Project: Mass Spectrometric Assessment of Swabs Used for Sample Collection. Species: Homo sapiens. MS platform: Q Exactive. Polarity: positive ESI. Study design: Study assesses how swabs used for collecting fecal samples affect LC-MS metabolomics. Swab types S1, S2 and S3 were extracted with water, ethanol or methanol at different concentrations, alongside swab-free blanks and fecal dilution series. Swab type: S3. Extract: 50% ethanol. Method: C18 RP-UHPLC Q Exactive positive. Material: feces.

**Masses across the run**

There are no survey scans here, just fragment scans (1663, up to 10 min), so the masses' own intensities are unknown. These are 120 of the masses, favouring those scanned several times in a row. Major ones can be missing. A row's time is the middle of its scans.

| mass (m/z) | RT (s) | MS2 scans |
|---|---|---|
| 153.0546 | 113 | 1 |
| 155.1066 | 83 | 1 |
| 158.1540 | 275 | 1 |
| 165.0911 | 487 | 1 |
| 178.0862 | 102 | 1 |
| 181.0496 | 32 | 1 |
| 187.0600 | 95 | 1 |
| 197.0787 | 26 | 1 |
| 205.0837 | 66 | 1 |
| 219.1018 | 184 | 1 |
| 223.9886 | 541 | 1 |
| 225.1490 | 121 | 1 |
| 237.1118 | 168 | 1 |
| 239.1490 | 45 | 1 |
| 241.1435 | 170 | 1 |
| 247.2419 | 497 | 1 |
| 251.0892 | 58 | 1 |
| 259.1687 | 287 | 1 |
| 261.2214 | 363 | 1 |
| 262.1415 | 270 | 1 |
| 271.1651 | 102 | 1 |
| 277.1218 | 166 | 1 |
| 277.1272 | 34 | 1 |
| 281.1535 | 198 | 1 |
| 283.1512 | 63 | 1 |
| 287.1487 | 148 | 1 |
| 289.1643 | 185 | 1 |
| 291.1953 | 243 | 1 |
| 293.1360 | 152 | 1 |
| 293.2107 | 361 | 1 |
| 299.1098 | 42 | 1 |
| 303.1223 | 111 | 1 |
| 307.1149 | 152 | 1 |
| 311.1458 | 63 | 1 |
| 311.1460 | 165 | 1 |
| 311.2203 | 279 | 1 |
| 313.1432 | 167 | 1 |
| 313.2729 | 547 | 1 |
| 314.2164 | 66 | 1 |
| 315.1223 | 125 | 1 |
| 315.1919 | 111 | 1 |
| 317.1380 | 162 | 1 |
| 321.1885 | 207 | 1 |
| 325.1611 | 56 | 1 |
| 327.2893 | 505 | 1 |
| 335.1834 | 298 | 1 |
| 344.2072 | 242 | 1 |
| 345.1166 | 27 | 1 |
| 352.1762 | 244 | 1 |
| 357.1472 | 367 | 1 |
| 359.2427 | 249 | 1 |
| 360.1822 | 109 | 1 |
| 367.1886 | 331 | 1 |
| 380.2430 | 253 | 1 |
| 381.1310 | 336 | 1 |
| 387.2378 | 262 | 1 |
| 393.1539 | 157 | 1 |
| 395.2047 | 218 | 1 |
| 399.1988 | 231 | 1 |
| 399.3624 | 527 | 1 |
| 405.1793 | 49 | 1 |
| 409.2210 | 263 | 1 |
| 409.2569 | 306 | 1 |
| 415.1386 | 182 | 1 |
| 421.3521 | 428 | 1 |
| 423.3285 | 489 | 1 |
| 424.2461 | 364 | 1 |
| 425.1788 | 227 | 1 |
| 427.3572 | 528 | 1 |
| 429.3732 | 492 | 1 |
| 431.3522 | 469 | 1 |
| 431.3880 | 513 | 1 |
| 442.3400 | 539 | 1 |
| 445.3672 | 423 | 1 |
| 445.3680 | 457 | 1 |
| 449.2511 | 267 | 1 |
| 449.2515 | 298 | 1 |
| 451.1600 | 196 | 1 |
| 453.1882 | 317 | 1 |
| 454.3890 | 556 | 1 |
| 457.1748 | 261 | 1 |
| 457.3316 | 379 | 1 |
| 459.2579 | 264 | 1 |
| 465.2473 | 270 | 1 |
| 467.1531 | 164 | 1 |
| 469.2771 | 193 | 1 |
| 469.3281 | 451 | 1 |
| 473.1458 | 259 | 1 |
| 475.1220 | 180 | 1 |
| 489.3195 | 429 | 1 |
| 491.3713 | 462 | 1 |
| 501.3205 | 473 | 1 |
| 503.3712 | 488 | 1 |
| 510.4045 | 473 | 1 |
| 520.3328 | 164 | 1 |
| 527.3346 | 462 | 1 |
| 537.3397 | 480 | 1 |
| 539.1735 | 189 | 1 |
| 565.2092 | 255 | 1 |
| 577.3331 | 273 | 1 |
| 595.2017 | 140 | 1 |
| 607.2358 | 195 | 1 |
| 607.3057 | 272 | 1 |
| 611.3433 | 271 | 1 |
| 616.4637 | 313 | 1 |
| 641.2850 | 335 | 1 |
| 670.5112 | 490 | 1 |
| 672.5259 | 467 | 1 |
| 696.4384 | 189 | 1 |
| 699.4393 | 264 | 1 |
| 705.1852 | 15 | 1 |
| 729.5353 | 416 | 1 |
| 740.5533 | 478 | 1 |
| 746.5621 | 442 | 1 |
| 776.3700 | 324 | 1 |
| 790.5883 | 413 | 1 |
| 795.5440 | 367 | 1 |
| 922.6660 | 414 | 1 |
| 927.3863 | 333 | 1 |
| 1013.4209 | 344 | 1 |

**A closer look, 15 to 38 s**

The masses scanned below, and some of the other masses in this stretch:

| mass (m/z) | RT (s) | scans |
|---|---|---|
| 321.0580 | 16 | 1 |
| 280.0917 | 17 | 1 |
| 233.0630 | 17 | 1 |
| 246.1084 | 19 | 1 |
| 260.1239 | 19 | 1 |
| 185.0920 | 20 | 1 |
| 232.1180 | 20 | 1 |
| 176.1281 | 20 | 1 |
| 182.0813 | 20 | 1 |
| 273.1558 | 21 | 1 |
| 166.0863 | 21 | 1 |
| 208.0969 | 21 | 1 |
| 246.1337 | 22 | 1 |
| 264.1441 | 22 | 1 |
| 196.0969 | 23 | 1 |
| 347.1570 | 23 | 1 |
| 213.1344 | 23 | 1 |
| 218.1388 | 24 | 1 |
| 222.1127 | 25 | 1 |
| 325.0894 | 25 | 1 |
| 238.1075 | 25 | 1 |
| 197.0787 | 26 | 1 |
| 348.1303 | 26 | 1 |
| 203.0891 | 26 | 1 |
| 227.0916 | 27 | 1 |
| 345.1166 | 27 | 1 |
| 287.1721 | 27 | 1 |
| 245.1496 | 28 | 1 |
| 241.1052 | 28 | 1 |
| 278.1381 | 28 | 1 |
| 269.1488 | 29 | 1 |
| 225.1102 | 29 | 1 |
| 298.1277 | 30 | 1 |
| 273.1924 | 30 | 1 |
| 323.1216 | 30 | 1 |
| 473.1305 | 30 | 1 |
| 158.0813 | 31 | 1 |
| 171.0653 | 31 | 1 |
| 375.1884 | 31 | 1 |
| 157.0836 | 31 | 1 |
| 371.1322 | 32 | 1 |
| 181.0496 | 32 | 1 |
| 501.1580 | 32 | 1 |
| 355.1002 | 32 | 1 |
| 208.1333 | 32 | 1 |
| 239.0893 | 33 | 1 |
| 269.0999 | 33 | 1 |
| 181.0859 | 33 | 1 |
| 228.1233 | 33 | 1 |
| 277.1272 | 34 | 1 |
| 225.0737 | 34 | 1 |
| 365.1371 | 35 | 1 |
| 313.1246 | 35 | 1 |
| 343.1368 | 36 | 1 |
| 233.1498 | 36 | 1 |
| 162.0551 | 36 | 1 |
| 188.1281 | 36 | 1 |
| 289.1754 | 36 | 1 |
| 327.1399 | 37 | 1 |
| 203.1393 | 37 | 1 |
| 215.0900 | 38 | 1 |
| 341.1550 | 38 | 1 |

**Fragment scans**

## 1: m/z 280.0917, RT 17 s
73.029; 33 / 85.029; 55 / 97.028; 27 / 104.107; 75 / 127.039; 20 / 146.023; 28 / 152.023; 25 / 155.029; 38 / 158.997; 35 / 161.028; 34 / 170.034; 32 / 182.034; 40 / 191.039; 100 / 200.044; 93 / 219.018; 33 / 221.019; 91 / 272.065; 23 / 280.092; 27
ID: Ion formula probably C8H20NNaO6P+.
Annotated peaks: 73.029 C3H5O2+; 85.029 C4H5O2+; 97.028 C5H5O2+; 104.107 C5H14NO+; 127.039 C6H7O3+; 221.019 C5H11NaO6P+ (loss of C3H9N); 280.092 C8H20NNaO6P+ precursor

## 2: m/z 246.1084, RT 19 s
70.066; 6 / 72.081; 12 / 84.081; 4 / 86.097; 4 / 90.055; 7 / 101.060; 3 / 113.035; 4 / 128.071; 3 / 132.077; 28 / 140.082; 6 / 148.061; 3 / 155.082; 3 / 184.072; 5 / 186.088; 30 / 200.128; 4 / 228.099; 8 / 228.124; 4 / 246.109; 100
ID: The ion is C9H16N3O5+.
Annotated peaks: 70.066 C4H8N+; 72.081 C4H10N+; 84.081 C5H10N+; 86.097 C5H12N+; 90.055 C3H8NO2+; 101.060 C5H9O2+; 113.035 C4H5N2O2+; 128.071 C6H10NO2+; 132.077 C4H10N3O2+; 140.082 C6H10N3O+; 148.061 C5H10NO4+ (loss of C4H6N2O); 155.082 C7H11N2O2+ (loss of C2H5NO3); 186.088 C7H12N3O3+ (loss of C2H4O2); 228.099 C9H14N3O4+ (loss of H2O); 246.109 C9H16N3O5+ precursor

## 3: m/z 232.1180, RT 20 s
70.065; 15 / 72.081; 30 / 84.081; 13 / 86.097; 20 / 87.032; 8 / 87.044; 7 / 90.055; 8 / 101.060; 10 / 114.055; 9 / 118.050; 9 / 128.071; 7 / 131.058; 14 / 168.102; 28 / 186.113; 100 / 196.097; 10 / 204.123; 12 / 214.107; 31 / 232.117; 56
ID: The ion is C10H18NO5+.
Ranked candidates: 8% CC(C)C(NCC(=O)C(O)C(O)CO)C(=O)O as [M+H-H2O]+; 5% CC(C)C(C(=O)O)N1CC(O)CC1C(=O)O as [M+H]+; 87% not listed
Annotated peaks: 70.065 C4H8N+; 72.081 C4H10N+; 84.081 C5H10N+; 86.097 C5H12N+; 87.044 C4H7O2+; 90.055 C3H8NO2+; 101.060 C5H9O2+; 114.055 C5H8NO2+; 118.050 C4H8NO3+; 128.071 C6H10NO2+; 168.102 C9H14NO2+ (loss of CH2O2 + H2O); 186.113 C9H16NO3+ (loss of CH2O2); 196.097 C10H14NO3+ (loss of 2 H2O); 204.123 C9H18NO4+ (loss of CO); 214.107 C10H16NO4+ (loss of H2O); 232.117 C10H18NO5+ precursor

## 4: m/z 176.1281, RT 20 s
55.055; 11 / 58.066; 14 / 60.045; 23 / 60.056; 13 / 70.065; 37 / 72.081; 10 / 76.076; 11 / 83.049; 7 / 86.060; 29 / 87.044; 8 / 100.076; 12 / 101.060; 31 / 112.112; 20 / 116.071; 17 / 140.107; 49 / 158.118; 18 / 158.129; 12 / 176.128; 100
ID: Likely formula C8H17NO3 ([M+H]+, ion C8H18NO3+).
Annotated peaks: 55.055 C4H7+; 58.066 C3H8N+; 60.045 C2H6NO+; 70.065 C4H8N+; 72.081 C4H10N+; 76.076 C3H10NO+; 83.049 C5H7O+; 86.060 C4H8NO+ (loss of C4H10O2); 87.044 C4H7O2+ (loss of C4H11NO); 100.076 C5H10NO+ (loss of C3H8O2); 101.060 C5H9O2+ (loss of C3H9NO); 112.112 C7H14N+ (loss of CH2O2 + H2O); 116.071 C5H10NO2+ (loss of C3H8O); 140.107 C8H14NO+ (loss of 2 H2O); 158.118 C8H16NO2+ (loss of H2O); 176.128 C8H18NO3+ precursor

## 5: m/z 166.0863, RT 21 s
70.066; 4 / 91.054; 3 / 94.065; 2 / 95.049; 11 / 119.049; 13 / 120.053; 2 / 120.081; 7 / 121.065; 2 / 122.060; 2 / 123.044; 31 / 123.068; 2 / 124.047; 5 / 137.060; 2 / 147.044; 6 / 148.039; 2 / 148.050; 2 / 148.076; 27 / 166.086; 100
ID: The ion is C9H12NO2+.
Annotated peaks: 70.066 C4H8N+ (loss of C5H4O2); 91.054 C7H7+ (loss of C2H5NO2); 94.065 C6H8N+ (loss of C3H4O2); 95.049 C6H7O+ (loss of C3H5NO); 119.049 C8H7O+ (loss of CH5NO); 120.081 C8H10N+ (loss of CH2O2); 121.065 C8H9O+ (loss of CH3NO); 122.060 C7H8NO+ (loss of C2H4O); 123.044 C7H7O2+ (loss of C2H5N); 137.060 C8H9O2+ (loss of CH3N); 148.076 C9H10NO+ (loss of H2O); 166.086 C9H12NO2+ precursor

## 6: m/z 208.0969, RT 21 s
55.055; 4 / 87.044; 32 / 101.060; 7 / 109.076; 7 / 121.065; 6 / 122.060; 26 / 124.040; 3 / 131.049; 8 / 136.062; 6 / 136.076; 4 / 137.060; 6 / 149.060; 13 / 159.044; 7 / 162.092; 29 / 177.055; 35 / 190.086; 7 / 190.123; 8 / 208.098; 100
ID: Likely formula C11H13NO3 ([M+H]+, ion C11H14NO3+).
Annotated peaks: 55.055 C4H7+; 87.044 C4H7O2+; 101.060 C5H9O2+; 121.065 C8H9O+ (loss of C3H5NO2); 122.060 C7H8NO+ (loss of C4H6O2); 124.040 C6H6NO2+ (loss of C5H8O); 131.049 C9H7O+ (loss of C2H7NO2); 136.076 C8H10NO+ (loss of C3H4O2); 137.060 C8H9O2+ (loss of C3H5NO); 149.060 C9H9O2+ (loss of C2H5NO); 159.044 C10H7O2+; 162.092 C10H12NO+ (loss of CH2O2); 177.055 C10H9O3+ (loss of CH5N); 190.086 C11H12NO2+ (loss of H2O); 208.098 C11H14NO3+ precursor

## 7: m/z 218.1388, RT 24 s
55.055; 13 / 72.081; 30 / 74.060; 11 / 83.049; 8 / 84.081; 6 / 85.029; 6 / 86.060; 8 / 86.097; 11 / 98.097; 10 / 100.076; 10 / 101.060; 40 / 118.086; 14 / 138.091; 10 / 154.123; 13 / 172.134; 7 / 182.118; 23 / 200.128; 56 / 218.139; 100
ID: The ion is C10H20NO4+.
Annotated peaks: 55.055 C4H7+; 72.081 C4H10N+; 74.060 C3H8NO+; 83.049 C5H7O+; 84.081 C5H10N+; 85.029 C4H5O2+; 86.060 C4H8NO+; 86.097 C5H12N+; 98.097 C6H12N+; 100.076 C5H10NO+; 101.060 C5H9O2+; 118.086 C5H12NO2+; 138.091 C8H12NO+; 154.123 C9H16NO+ (loss of CH2O2 + H2O); 172.134 C9H18NO2+ (loss of CH2O2); 182.118 C10H16NO2+ (loss of 2 H2O); 200.128 C10H18NO3+ (loss of H2O); 218.139 C10H20NO4+ precursor

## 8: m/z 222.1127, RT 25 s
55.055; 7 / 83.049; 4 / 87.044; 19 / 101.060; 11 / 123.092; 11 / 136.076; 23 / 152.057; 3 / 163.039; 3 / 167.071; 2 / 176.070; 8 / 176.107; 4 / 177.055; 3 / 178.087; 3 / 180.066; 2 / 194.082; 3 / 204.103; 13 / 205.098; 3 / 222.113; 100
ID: Ion formula probably C12H16NO3+.
Annotated peaks: 55.055 C4H7+; 83.049 C5H7O+; 87.044 C4H7O2+; 101.060 C5H9O2+; 136.076 C8H10NO+ (loss of C4H6O2); 163.039 C9H7O3+ (loss of C3H9N); 167.071 C9H11O3+ (loss of C3H5N); 176.070 C10H10NO2+ (loss of C2H6O); 176.107 C11H14NO+ (loss of CH2O2); 177.055 C10H9O3+ (loss of C2H7N); 178.087 C10H12NO2+ (loss of C2H4O); 180.066 C9H10NO3+ (loss of C3H6); 194.082 C10H12NO3+ (loss of C2H4); 204.103 C12H14NO2+ (loss of H2O); 222.113 C12H16NO3+ precursor

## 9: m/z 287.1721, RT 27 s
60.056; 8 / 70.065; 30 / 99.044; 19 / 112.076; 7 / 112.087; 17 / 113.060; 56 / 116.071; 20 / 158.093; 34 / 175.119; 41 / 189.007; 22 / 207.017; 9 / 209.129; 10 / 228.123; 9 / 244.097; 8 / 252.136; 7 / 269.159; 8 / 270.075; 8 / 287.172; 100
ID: Likely formula C12H22N4O4 ([M+H]+, ion C12H23N4O4+).
Ranked candidates for C12H22N4O4 [M+H]+: 13% CC(=O)CCCC(=O)NC(CCCNC(=N)N)C(=O)O (in silico); 3% CCC(=O)CCC(=O)NC(CCCNC(=N)N)C(=O)O (in silico); 84% not listed
Annotated peaks: 70.065 C4H8N+; 99.044 C5H7O2+; 112.076 C6H10NO+; 112.087 C5H10N3+; 113.060 C6H9O2+; 116.071 C5H10NO2+; 158.093 C6H12N3O2+; 175.119 C6H15N4O2+; 209.129 C11H17N2O2+ (loss of CH6N2O2); 228.123 C11H18NO4+ (loss of CH5N3); 252.136 C12H18N3O3+ (loss of H2O + NH3); 287.172 C12H23N4O4+ precursor

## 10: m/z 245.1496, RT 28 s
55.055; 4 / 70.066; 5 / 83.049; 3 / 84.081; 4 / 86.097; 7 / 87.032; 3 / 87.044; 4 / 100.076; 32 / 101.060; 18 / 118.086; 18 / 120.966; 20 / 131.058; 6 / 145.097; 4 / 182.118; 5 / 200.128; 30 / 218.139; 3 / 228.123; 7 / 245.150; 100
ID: The ion is C11H21N2O4+. Likely class: Carboxylic acids and derivatives.
Annotated peaks: 55.055 C4H7+; 70.066 C4H8N+; 83.049 C5H7O+; 84.081 C5H10N+; 86.097 C5H12N+; 87.044 C4H7O2+; 100.076 C5H10NO+; 101.060 C5H9O2+; 118.086 C5H12NO2+; 145.097 C6H13N2O2+; 182.118 C10H16NO2+ (loss of CH5NO2); 200.128 C10H18NO3+ (loss of CH3NO); 218.139 C10H20NO4+ (loss of HCN); 228.123 C11H18NO4+ (loss of NH3); 245.150 C11H21N2O4+ precursor

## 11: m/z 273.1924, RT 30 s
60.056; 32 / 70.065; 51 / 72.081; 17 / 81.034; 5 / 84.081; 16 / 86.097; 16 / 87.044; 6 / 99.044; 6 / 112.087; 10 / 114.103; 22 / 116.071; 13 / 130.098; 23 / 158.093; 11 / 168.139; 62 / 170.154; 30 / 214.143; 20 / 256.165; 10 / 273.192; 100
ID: Likely formula C12H24N4O3 ([M+H]+, ion C12H25N4O3+).
Annotated peaks: 70.065 C4H8N+; 72.081 C4H10N+; 81.034 C5H5O+; 84.081 C5H10N+; 86.097 C5H12N+; 87.044 C4H7O2+; 99.044 C5H7O2+; 112.087 C5H10N3+; 114.103 C5H12N3+; 116.071 C5H10NO2+; 130.098 C5H12N3O+; 158.093 C6H12N3O2+; 168.139 C10H18NO+; 170.154 C10H20NO+; 214.143 C11H20NO3+ (loss of CH5N3); 256.165 C12H22N3O3+ (loss of NH3); 273.192 C12H25N4O3+ precursor

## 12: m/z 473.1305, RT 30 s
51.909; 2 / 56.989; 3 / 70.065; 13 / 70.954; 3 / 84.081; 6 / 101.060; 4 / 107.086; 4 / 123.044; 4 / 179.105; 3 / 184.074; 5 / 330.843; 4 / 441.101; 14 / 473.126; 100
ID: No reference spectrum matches. No confident formula. By mass alone: 107.086 C8H11+, 101.060 C5H9O2+, 84.081 C5H10N+, 70.065 C4H8N+.

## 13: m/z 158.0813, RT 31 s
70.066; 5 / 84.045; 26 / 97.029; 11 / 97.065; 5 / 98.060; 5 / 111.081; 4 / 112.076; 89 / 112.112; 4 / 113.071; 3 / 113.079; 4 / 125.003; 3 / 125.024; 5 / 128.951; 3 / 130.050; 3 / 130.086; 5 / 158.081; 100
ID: The ion is C7H12NO3+.
Ranked candidates: 10% 2-(ethylamino)pentanedioic acid, CCNC(CCC(=O)O)C(=O)O as [M+H-H2O]+; 6% 1-ethyl-5-oxopyrrolidine-2-carboxylic acid, CCN1C(=O)CCC1C(=O)O as [M+H]+; 84% not listed
Annotated peaks: 70.066 C4H8N+ (loss of C3H4O3); 84.045 C4H6NO+ (loss of C3H6O2); 97.029 C5H5O2+ (loss of C2H7NO); 97.065 C6H9O+ (loss of CH3NO2); 98.060 C5H8NO+ (loss of C2H4O2); 112.076 C6H10NO+ (loss of CH2O2); 130.086 C6H12NO2+ (loss of CO); 158.081 C7H12NO3+ precursor

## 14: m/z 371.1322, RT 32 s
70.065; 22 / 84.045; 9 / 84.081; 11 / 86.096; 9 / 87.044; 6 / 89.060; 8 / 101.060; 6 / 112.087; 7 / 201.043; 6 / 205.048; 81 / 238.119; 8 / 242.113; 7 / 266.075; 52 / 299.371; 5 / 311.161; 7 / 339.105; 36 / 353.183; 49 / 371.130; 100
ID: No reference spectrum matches. No confident formula. By mass alone: 101.060 C5H9O2+, 89.060 C4H9O2+, 87.044 C4H7O2+, 86.096 C5H12N+, 84.081 C5H10N+, 84.045 C4H6NO+, 70.065 C4H8N+.

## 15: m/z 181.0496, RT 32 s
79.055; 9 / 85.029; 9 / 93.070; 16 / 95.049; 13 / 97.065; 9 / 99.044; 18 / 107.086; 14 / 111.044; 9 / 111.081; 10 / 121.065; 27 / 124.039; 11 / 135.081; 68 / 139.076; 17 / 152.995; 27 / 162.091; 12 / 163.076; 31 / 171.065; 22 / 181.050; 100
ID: The ion is C9H9O4+.

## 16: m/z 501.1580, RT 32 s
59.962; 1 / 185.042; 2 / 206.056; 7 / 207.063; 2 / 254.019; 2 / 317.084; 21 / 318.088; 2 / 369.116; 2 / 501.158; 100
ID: [M+Na]+ of C20H30O13; a weak lead is COc1cc(OC)c(OC2OC(COC3OCC(O)(CO)C3O)C(O)C(O)C2O)c(OC)c1 or something close to it.
Annotated peaks: 185.042 C6H10NaO5+; 206.056 C9H11NaO4+•; 207.063 C9H12NaO4+; 317.084 C11H18NaO9+; 369.116 C15H22NaO9+; 501.158 C20H30NaO13+ precursor

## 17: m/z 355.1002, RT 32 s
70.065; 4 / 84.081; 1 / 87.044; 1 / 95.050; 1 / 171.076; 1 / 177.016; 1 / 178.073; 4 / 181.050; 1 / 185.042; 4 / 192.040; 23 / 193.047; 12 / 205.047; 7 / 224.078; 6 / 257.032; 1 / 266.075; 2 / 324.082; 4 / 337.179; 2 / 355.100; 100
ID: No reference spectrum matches. Tentative formulas, best first: C12H15N6O7+ 0.14. Losses from the precursor: C6H10O5 to 193.047. By mass alone: 171.076 C7H11N2O3+, 87.044 C4H7O2+, 84.081 C5H10N+, 70.065 C4H8N+.

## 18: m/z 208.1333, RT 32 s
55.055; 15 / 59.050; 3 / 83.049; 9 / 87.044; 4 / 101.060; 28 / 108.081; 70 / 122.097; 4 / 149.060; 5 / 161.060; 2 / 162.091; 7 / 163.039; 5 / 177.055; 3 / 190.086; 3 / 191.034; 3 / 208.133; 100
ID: The ion is C12H18NO2+.
Annotated peaks: 55.055 C4H7+; 83.049 C5H7O+; 87.044 C4H7O2+; 101.060 C5H9O2+; 108.081 C7H10N+; 122.097 C8H12N+ (loss of C4H6O2); 149.060 C9H9O2+ (loss of C3H9N); 162.091 C10H12NO+ (loss of C2H6O); 208.133 C12H18NO2+ precursor

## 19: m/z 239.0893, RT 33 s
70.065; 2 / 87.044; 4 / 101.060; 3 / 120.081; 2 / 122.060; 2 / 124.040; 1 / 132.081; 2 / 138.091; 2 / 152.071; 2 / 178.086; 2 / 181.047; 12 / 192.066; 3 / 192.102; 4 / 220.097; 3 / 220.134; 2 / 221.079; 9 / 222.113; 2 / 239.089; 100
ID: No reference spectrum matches. No confident formula. Losses from the precursor: H2O to 221.079. By mass alone: 132.081 C9H10N+, 122.060 C7H8NO+, 120.081 C8H10N+, 101.060 C5H9O2+, 87.044 C4H7O2+, 70.065 C4H8N+.

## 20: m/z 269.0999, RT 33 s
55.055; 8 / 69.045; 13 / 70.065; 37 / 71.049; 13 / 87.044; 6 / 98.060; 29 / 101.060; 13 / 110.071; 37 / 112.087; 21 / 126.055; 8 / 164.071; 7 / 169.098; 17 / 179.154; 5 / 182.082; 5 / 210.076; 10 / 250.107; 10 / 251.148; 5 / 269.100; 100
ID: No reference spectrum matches. Tentative formulas, best first: C9H13N6O4+ 0.08. By mass alone: 126.055 C6H8NO2+, 112.087 C5H10N3+, 110.071 C5H8N3+, 101.060 C5H9O2+, 98.060 C5H8NO+, 87.044 C4H7O2+, 71.049 C4H7O+, 70.065 C4H8N+, 69.045 C3H5N2+, 55.055 C4H7+.

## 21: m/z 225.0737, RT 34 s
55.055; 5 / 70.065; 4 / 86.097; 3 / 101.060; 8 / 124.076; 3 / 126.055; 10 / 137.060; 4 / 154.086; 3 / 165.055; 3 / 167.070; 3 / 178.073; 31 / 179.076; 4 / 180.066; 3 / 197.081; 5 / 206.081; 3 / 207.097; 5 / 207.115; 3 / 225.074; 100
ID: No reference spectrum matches. No confident formula. By mass alone: 101.060 C5H9O2+, 70.065 C4H8N+, 55.055 C4H7+.

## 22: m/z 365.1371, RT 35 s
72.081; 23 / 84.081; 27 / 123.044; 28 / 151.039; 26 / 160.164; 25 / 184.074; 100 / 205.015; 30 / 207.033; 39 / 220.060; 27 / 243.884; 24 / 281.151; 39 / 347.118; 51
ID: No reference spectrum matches. No confident formula. By mass alone: 123.044 C7H7O2+, 84.081 C5H10N+, 72.081 C4H10N+.

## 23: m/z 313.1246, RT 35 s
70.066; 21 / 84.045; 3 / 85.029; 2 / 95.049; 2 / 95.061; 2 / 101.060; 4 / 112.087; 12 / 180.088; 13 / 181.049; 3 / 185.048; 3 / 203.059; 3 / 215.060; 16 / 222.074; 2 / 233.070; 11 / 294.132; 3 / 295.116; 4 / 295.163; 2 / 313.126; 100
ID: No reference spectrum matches. No confident formula. By mass alone: 112.087 C5H10N3+, 95.061 C5H7N2+, 85.029 C4H5O2+, 84.045 C4H6NO+, 70.066 C4H8N+.

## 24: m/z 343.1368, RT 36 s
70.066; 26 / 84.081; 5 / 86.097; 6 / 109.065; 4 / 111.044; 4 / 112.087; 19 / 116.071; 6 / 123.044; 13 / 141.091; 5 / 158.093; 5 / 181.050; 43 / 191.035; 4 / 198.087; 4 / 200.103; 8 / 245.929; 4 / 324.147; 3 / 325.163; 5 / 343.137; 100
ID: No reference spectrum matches. No confident formula. By mass alone: 123.044 C7H7O2+, 116.071 C5H10NO2+, 111.044 C6H7O2+, 109.065 C7H9O+, 86.097 C5H12N+, 84.081 C5H10N+, 70.066 C4H8N+.

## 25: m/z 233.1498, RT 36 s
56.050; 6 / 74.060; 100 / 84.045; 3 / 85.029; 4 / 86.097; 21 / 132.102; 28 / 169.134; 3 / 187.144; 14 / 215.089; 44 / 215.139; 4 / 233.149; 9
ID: Likely formula C10H20N2O4 ([M+H]+, ion C10H21N2O4+).
Annotated peaks: 56.050 C3H6N+; 74.060 C3H8NO+; 85.029 C4H5O2+; 86.097 C5H12N+; 132.102 C6H14NO2+; 187.144 C9H19N2O2+ (loss of CH2O2); 233.149 C10H21N2O4+ precursor

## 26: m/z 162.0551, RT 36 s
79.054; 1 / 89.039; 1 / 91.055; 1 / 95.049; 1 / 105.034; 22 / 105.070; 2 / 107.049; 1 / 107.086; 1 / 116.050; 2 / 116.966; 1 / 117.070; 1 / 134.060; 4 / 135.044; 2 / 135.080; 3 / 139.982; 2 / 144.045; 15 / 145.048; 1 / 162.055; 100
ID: The ion is C9H8NO2+.
Annotated peaks: 79.054 C6H7+ (loss of C3HNO2); 89.039 C7H5+ (loss of C2H3NO2); 91.055 C7H7+ (loss of C2HNO2); 105.034 C7H5O+ (loss of C2H3NO); 107.049 C7H7O+ (loss of C2HNO); 116.050 C8H6N+ (loss of CH2O2); 134.060 C8H8NO+ (loss of CO); 135.044 C8H7O2+ (loss of HCN); 144.045 C9H6NO+ (loss of H2O); 162.055 C9H8NO2+ precursor

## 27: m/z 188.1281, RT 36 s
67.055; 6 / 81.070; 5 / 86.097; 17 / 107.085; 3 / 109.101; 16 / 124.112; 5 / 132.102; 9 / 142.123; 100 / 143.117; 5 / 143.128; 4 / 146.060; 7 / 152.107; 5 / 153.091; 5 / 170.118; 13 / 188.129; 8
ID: The ion is C9H18NO3+.
Annotated peaks: 67.055 C5H7+; 81.070 C6H9+; 86.097 C5H12N+; 109.101 C8H13+ (loss of CH5NO3); 124.112 C8H14N+ (loss of CH2O2 + H2O); 132.102 C6H14NO2+ (loss of C3H4O); 142.123 C8H16NO+ (loss of CH2O2); 152.107 C9H14NO+ (loss of 2 H2O); 153.091 C9H13O2+ (loss of H2O + NH3); 170.118 C9H16NO2+ (loss of H2O); 188.129 C9H18NO3+ precursor

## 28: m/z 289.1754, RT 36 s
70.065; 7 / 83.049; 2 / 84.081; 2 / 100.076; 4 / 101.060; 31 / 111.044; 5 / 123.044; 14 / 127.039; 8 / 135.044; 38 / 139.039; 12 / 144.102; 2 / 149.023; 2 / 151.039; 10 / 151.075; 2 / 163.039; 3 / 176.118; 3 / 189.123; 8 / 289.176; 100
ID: Ion formula probably C13H25N2O5+.
Annotated peaks: 70.065 C4H8N+; 83.049 C5H7O+; 84.081 C5H10N+; 100.076 C5H10NO+; 101.060 C5H9O2+; 111.044 C6H7O2+; 123.044 C7H7O2+; 127.039 C6H7O3+; 135.044 C8H7O2+; 139.039 C7H7O3+; 144.102 C7H14NO2+; 149.023 C8H5O3+; 151.039 C8H7O3+; 151.075 C9H11O2+; 189.123 C8H17N2O3+; 289.176 C13H25N2O5+ precursor

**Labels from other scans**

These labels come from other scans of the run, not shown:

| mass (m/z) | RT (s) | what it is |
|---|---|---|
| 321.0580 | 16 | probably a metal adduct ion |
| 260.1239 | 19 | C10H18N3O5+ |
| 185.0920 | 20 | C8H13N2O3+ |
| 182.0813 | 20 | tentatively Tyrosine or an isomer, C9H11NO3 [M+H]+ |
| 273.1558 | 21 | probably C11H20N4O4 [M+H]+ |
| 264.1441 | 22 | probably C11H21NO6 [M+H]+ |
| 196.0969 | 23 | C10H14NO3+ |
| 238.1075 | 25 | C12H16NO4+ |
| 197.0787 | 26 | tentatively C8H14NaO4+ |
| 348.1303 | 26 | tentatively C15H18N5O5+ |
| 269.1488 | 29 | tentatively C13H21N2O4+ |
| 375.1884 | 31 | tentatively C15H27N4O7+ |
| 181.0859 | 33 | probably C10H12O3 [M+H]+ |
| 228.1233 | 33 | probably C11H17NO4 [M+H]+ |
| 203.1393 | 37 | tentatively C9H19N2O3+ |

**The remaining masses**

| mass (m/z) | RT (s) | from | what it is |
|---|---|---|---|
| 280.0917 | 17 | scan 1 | tentatively C8H20NNaO6P+ |
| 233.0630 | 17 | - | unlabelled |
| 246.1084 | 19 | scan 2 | C9H16N3O5+ |
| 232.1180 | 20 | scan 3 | C10H18NO5+ |
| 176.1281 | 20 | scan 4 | probably C8H17NO3 [M+H]+ |
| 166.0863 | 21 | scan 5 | C9H12NO2+ |
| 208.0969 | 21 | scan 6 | probably C11H13NO3 [M+H]+ |
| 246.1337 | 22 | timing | probably [M+H-H2O]+ of the molecule that gives 264.1441 (C11H21NO6) |
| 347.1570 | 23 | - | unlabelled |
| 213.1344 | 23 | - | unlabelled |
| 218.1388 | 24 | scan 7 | C10H20NO4+ |
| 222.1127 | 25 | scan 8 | tentatively C12H16NO3+ |
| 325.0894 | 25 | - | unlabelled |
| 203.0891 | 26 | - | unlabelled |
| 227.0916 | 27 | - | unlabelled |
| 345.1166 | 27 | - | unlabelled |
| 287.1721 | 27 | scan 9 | probably C12H22N4O4 [M+H]+ |
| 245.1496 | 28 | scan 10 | C11H21N2O4+ |
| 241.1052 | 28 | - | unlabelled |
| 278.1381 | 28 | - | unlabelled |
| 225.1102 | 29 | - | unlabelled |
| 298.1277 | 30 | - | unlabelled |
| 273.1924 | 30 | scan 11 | probably C12H24N4O3 [M+H]+ |
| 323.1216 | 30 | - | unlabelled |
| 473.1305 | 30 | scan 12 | unlabelled |
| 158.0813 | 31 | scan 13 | C7H12NO3+ |
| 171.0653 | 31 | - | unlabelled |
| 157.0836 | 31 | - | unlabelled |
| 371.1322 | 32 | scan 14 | unlabelled |
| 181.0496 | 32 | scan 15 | probably C9H9O4+ |
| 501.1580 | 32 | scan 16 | tentatively COc1cc(OC)c(OC2OC(COC3OCC(O)(CO)C3O)C(O)C(O)C2O)c(OC)c1 or an isomer, C20H30O13 [M+Na]+ |
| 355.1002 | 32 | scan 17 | unlabelled |
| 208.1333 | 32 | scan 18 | C12H18NO2+ |
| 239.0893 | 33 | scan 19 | unlabelled |
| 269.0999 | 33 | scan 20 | unlabelled |
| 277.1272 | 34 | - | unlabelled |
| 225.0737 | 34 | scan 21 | unlabelled |
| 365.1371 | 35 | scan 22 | unlabelled |
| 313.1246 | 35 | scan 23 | unlabelled |
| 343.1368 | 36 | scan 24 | unlabelled |
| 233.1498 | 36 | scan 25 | probably C10H20N2O4 [M+H]+ |
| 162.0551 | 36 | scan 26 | C9H8NO2+ |
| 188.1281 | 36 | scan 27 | C9H18NO3+ |
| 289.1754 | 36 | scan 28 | tentatively C13H25N2O5+ |
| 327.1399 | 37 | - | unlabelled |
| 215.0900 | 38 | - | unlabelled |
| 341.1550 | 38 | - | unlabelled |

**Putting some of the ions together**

- At 22 s, 2 masses probably come from one molecule, C11H21NO6: 264.1441 [M+H]+ and 246.1337 [M+H-H2O]+.